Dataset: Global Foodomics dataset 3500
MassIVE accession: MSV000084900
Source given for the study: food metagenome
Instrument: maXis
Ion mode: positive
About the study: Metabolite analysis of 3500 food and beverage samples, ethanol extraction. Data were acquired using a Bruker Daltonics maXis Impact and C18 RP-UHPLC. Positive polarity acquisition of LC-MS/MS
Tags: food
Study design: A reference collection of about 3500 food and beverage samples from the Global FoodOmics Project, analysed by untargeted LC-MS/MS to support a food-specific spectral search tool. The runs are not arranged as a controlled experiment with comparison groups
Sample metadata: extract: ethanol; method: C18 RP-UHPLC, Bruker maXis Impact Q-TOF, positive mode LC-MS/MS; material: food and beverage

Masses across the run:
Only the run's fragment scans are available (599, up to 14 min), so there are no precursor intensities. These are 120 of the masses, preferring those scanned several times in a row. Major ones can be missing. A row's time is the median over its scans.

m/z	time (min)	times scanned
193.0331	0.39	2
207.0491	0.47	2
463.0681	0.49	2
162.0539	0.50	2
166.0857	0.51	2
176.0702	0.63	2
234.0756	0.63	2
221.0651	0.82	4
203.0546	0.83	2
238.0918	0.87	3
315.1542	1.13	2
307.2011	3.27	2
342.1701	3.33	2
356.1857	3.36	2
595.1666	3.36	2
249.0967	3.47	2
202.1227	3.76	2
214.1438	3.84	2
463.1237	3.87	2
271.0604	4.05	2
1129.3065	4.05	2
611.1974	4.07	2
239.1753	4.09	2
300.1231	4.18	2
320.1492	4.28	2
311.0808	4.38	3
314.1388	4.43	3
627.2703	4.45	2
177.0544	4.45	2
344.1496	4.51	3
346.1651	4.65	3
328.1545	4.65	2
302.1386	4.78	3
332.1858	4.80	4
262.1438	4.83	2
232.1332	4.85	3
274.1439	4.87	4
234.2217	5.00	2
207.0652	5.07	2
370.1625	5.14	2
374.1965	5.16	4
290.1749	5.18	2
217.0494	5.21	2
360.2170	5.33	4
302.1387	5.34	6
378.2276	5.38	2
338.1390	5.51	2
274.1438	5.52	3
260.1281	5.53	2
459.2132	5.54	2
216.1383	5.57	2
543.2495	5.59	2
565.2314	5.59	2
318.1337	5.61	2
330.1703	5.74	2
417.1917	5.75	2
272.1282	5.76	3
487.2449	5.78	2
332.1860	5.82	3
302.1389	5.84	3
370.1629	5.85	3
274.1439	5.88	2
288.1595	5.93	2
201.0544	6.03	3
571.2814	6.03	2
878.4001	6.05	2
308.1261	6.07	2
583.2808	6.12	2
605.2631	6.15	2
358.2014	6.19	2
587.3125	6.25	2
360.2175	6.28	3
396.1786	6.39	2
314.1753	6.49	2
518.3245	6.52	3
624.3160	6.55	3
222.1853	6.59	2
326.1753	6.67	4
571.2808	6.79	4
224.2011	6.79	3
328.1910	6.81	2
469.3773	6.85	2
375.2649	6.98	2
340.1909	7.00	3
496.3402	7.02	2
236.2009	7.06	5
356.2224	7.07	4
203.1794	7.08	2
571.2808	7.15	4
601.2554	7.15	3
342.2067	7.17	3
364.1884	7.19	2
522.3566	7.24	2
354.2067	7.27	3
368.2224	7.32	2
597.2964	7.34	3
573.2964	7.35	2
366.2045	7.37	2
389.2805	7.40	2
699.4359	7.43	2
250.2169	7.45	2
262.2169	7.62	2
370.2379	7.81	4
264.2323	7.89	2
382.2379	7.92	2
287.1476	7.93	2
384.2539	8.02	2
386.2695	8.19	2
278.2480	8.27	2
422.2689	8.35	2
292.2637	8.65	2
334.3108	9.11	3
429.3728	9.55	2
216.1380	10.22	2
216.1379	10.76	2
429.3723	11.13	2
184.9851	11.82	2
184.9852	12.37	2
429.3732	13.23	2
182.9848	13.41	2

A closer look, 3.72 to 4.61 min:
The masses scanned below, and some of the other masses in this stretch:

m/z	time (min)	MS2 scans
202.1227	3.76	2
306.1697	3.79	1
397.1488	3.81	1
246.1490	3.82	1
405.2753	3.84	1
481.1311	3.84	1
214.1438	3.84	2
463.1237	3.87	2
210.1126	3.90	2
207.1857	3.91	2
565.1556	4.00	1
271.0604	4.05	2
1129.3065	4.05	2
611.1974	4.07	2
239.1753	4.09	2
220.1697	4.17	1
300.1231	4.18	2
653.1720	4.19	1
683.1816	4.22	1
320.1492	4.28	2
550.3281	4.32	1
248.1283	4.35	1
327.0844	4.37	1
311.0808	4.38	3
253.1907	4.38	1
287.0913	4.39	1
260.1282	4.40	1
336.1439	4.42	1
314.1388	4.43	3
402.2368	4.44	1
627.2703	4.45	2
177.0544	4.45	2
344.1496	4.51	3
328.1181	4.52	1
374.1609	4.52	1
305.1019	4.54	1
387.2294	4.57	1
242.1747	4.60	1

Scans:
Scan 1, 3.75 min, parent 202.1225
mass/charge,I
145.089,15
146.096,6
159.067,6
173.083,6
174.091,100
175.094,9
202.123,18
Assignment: Likely formula C13H15NO ([M+H]+, ion C13H16NO+). Likely class: Quinolines and derivatives.
Annotated peaks:
- 202.123: precursor
- 174.091: C11H12NO+ (C2H4 lost)
- 146.096: C10H12N+ (C3H4O lost)
- 145.089: C10H11N+•
Possible structures for C13H15NO [M+H]+ (probability):
- 0.53 6-ethoxy-2,4-dimethylquinoline, CCOc1ccc2nc(C)cc(C)c2c1
- 0.47 none of these

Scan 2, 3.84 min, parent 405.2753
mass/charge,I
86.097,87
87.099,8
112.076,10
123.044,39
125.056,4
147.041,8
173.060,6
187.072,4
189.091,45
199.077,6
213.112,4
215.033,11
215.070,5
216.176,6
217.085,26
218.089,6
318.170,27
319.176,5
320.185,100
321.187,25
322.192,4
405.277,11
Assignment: Small ions: 123.044 C7H7O2+, 112.076 C6H10NO+. Formula: undetermined. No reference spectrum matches.

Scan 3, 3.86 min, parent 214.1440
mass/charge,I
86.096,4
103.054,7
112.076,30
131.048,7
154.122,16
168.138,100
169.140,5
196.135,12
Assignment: Likely formula C11H19NO3 ([M+H]+, ion C11H20NO3+).
Annotated peaks:
- 168.138: C10H18NO+ (CH2O2 lost)
- 154.122: C9H16NO+ (C2H4O2 lost)
- 112.076: C6H10NO+
- 103.054: C8H7+
- 86.096: C5H12N+
Possible structures for C11H19NO3 [M+H]+ (probability):
- 0.10 6-oxo-6-piperidin-1-ylhexanoic acid, O=C(O)CCCCC(=O)N1CCCCC1 (in silico)
- 0.90 none of these

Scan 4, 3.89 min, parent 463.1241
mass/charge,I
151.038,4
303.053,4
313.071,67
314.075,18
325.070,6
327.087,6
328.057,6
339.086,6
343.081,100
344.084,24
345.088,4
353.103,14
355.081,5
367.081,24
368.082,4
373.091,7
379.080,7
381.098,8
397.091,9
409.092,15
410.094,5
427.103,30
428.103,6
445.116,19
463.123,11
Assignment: Formula C22H22O11, ion [M+H]+. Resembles Isoscoparin (c1(O)cc2oc(-c3ccc(O)c(OC)c3)cc(=O)c2c(O)c1C1OC(CO)C(O)C(O)C1O) but not peak for peak; possibly an isomer. Ambiguous: Swertiajaponin (COc1cc2oc(-c3ccc(O)c(O)c3)cc(=O)c2c(O)c1C1OC(CO)C(O)C(O)C1O) fits too. (Flavonoids).
Annotated peaks:
- 463.123: precursor
- 427.103: C22H19O9+ (2 H2O lost)
- 409.092: C22H17O8+ (3 H2O lost)
- 397.091: C21H17O8+
- 379.080: C21H15O7+
- 367.081: C20H15O7+
- 343.081: C18H15O7+
- 339.086: C19H15O6+
- 327.087: C18H15O6+
- 325.070: C18H13O6+
- 313.071: C17H13O6+

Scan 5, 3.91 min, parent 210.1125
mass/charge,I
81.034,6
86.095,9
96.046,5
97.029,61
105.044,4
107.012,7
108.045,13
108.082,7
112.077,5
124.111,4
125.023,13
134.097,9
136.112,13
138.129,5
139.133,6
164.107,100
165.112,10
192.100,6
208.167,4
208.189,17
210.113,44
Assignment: Best ion formula, uncertain: C11H16NO3+. This ion alone may not settle the call.
Annotated peaks:
- 210.113: precursor
- 164.107: C10H14NO+ (CH2O2 lost)
- 125.023: C6H5O3+ (C5H11N lost)
- 97.029: C5H5O2+
- 81.034: C5H5O+

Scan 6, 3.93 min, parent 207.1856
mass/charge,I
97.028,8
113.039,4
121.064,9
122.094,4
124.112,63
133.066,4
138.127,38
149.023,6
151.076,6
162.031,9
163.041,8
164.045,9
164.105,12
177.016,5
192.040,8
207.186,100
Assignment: The ion is C13H23N2+.
Annotated peaks:
- 207.186: precursor
- 138.127: C9H16N+ (C4H7N lost)
- 124.112: C8H14N+ (C5H9N lost)

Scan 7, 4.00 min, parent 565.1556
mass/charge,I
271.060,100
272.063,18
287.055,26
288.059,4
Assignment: [M]+ of C26H29O14; a weak lead is Pelargonidin 3-lathyroside, OCC1OC(Oc2cc3c(O)cc(O)cc3[o+]c2-c2ccc(O)cc2)C(OC2OCC(O)C(O)C2O)C(O)C1O or something close to it. Likely class: Flavonoids.
Annotated peaks:
- 287.055: C15H11O6+
- 271.060: C15H11O5+

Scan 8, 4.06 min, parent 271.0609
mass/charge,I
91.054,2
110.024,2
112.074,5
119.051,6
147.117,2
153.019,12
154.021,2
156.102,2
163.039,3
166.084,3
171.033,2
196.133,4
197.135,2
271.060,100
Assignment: Best ion formula, uncertain: C15H11O5+.

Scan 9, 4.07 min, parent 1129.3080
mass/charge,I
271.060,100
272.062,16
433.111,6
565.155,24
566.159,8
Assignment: The ion is C52H57O28+.
Annotated peaks:
- 271.060: C15H11O5+
Possible structures for C26H28O14 [2M+H]+ (probability):
- 0.17 Apiin, O=c1cc(-c2ccc(O)cc2)oc2cc(OC3OC(CO)C(O)C(O)C3OC3OCC(O)(CO)C3O)cc(O)c12
- 0.83 none of these

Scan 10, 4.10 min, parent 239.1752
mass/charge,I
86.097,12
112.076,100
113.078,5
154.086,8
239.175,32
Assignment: Tentatively 1,3-di(piperidin-1-yl)propane-1,3-dione, O=C(CC(=O)N1CCCCC1)N1CCCCC1 (C13H22N2O2, [M+H]+).
Annotated peaks:
- 239.175: precursor
- 154.086: C8H12NO2+ (C5H11N lost)
- 112.076: C6H10NO+
- 86.097: C5H12N+
Possible structures for C13H22N2O2 [M+H]+ (probability):
- 0.51 1,3-di(piperidin-1-yl)propane-1,3-dione, O=C(CC(=O)N1CCCCC1)N1CCCCC1
- 0.49 none of these

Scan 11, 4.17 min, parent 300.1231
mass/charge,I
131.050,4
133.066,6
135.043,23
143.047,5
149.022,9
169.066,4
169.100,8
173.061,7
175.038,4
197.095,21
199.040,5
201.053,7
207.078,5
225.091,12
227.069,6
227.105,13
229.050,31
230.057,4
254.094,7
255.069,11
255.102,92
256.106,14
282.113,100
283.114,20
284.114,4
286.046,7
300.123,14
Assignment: Likely formula C17H17NO4 ([M+H]+, ion C17H18NO4+).
Annotated peaks:
- 300.123: precursor
- 282.113: C17H16NO3+ (H2O lost)
- 255.102: C16H15O3+ (CH3NO lost)
- 229.050: C13H9O4+ (C4H9N lost)
- 227.069: C14H11O3+ (C3H7NO lost)
- 225.091: C15H13O2+ (C2H5NO2 lost)
- 197.095: C14H13O+
- 175.038: C10H7O3+
- 169.100: C13H13+
- 169.066: C12H9O+
- 149.022: C8H5O3+
- 133.066: C9H9O+

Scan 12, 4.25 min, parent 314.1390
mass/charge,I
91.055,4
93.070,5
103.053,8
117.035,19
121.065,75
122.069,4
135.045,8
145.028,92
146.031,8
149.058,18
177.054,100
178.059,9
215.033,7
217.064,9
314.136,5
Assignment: C18H19NO4, seen as [M+H]+. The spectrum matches feruloyltyramine, COc1cc(C=CC(=O)NCCc2ccc(O)cc2)ccc1O (MSI level 2). Compound class: Benzenoids > Phenols.
Annotated peaks:
- 314.136: precursor
- 177.054: C10H9O3+ feruloyl acylium
- 145.028: C9H5O2+
- 121.065: C8H9O+
- 103.053: C8H7+
- 93.070: C7H9+
- 91.055: C7H7+ benzyl/tropylium

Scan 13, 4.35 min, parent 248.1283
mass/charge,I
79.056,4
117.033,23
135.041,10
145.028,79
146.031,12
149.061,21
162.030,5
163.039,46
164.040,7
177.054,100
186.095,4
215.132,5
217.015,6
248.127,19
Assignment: Best ion formula, uncertain: C14H18NO3+. This ion alone may not settle the call.
Annotated peaks:
- 248.127: precursor
- 177.054: C10H9O3+ (C4H9N lost)
- 163.039: C9H7O3+ (C5H11N lost)
- 145.028: C9H5O2+
- 117.033: C8H5O+

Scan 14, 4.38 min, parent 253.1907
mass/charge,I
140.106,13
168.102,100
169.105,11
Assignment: Best ion formula, uncertain: C14H25N2O2+.
Annotated peaks:
- 168.102: C9H14NO2+ (C5H11N lost)
- 140.106: C8H14NO+

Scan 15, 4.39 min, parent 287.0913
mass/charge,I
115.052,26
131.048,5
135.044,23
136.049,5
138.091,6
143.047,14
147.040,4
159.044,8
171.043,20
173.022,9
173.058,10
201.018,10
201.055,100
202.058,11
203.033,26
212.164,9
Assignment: Best ion formula, uncertain: C16H15O5+.
Annotated peaks:
- 203.033: C11H7O4+ (C5H8O lost)
- 201.055: C12H9O3+ (C4H6O2 lost)
- 171.043: C11H7O2+
- 159.044: C10H7O2+
- 131.048: C9H7O+
Possible structures for C16H14O5 [M+H]+ (probability):
- 0.07 Heraclenin, CC1(C)OC1COc1c2occc2cc2ccc(=O)oc12
- 0.06 HY-N3480, C=C(C)C(O)COc1c2occc2cc2ccc(=O)oc12
- 0.04 9-methoxy-4-(prop-2-enoxymethyl)furo[3,2-g]chromen-7-one, C=CCOCc1c2ccoc2c(OC)c2oc(=O)ccc12
- 0.83 none of these

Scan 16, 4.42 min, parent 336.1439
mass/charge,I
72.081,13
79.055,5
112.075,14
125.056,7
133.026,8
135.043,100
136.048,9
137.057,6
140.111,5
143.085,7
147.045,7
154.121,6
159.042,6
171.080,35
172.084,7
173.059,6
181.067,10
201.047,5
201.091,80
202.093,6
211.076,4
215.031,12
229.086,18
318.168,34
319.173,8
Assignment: Small ions: 143.085 C11H11+, 72.081 C4H10N+. Formula: undetermined. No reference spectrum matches.

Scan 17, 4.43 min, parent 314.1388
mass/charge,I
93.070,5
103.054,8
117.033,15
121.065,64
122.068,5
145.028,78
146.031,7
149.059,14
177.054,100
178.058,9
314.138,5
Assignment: [M+H]+, C18H19NO4, COc1cc(C=CC(=O)NCCc2ccc(O)cc2)ccc1O, feruloyltyramine [level 2]. Belongs to Benzenoids / Phenols.
Annotated peaks:
- 314.138: precursor
- 177.054: C10H9O3+ feruloyl acylium
- 149.059: C9H9O2+
- 145.028: C9H5O2+
- 121.065: C8H9O+
- 117.033: C8H5O+
- 103.054: C8H7+
- 93.070: C7H9+

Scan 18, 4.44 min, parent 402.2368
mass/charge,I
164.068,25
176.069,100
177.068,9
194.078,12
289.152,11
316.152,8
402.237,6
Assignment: Best ion formula, uncertain: C20H33N3NaO4+.
Annotated peaks:
- 402.237: precursor
- 316.152: C16H23NNaO4+ (C4H10N2 lost)
- 289.152: C14H22N2NaO3+
- 194.078: C8H13NNaO3+
- 176.069: C8H11NNaO2+
- 164.068: C7H11NNaO2+

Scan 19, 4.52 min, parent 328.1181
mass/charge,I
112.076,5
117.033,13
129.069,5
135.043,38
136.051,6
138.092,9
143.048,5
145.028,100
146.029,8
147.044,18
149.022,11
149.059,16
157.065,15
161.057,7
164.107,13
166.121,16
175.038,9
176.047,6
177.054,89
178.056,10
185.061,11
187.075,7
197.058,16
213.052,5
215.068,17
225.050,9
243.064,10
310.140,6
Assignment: Likely formula C18H17NO5 ([M+H]+, ion C18H18NO5+).
Annotated peaks:
- 243.064: C14H11O4+ (C4H7NO lost)
- 187.075: C12H11O2+
- 177.054: C10H9O3+
- 164.107: C10H14NO+
- 157.065: C11H9O+
- 149.059: C9H9O2+
- 149.022: C8H5O3+
- 147.044: C9H7O2+
- 145.028: C9H5O2+
- 138.092: C8H12NO+
- 129.069: C10H9+
- 117.033: C8H5O+
- 112.076: C6H10NO+

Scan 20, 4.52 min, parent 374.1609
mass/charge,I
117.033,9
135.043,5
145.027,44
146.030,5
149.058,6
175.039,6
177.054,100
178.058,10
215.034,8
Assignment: The ion is C20H24NO6+. Likely class: Cinnamic acids and derivatives. This scan alone may not settle the call.
Annotated peaks:
- 215.034: C12H7O4+
- 177.054: C10H9O3+
- 175.039: C10H7O3+
- 145.027: C9H5O2+
- 117.033: C8H5O+

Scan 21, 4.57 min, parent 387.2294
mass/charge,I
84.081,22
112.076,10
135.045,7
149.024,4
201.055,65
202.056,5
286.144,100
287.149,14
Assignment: Small ions: 84.081 C5H10N+. Often a marker: 84.081 (lysine or pipecolate immonium); isomers are possible. Formula candidates: C22H31N2O4+, score 0.18. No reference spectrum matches.

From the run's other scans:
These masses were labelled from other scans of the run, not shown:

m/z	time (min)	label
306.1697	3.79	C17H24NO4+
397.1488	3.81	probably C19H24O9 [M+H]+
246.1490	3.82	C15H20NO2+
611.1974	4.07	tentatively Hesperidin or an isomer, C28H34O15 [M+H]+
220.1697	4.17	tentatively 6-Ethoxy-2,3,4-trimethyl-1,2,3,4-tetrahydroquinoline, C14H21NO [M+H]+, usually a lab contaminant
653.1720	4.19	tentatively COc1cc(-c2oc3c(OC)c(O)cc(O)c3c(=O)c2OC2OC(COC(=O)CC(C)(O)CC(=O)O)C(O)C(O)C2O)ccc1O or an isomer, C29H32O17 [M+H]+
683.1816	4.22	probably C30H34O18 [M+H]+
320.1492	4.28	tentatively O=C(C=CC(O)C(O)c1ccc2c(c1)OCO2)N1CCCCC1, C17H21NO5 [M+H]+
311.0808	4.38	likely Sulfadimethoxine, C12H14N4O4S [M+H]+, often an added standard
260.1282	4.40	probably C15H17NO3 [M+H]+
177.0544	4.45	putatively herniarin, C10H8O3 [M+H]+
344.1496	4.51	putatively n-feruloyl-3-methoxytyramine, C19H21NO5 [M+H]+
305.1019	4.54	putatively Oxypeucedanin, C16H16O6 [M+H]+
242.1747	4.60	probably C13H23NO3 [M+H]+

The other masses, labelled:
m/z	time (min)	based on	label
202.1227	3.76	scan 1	probably C13H15NO [M+H]+
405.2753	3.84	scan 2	not assigned
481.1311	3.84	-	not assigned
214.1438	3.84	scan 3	probably C11H19NO3 [M+H]+
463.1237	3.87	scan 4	tentatively Isoscoparin or an isomer, C22H22O11 [M+H]+
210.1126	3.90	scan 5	tentatively C11H16NO3+
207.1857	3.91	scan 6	C13H23N2+
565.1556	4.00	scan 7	tentatively Pelargonidin 3-lathyroside or an isomer, C26H29O14 [M]+
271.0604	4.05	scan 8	tentatively C15H11O5+
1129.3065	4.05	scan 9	C52H57O28+
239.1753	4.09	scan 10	tentatively 1,3-di(piperidin-1-yl)propane-1,3-dione, C13H22N2O2 [M+H]+
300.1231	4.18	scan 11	probably C17H17NO4 [M+H]+
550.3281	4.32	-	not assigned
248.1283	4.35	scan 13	tentatively C14H18NO3+
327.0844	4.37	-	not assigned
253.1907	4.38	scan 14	tentatively C14H25N2O2+
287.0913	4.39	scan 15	tentatively C16H15O5+
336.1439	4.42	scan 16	not assigned
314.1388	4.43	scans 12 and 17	putatively feruloyltyramine, C18H19NO4 [M+H]+
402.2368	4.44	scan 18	tentatively C20H33N3NaO4+
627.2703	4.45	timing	probably [2M+H]+ of the molecule that gives 314.1388 (putatively feruloyltyramine)
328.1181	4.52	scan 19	probably C18H17NO5 [M+H]+
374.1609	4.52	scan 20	probably C20H24NO6+
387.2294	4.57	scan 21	not assigned

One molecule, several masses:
- At 4.43 min, 2 masses probably come from one molecule, putatively feruloyltyramine (C18H19NO4): 314.1388 [M+H]+ and 627.2703 [2M+H]+.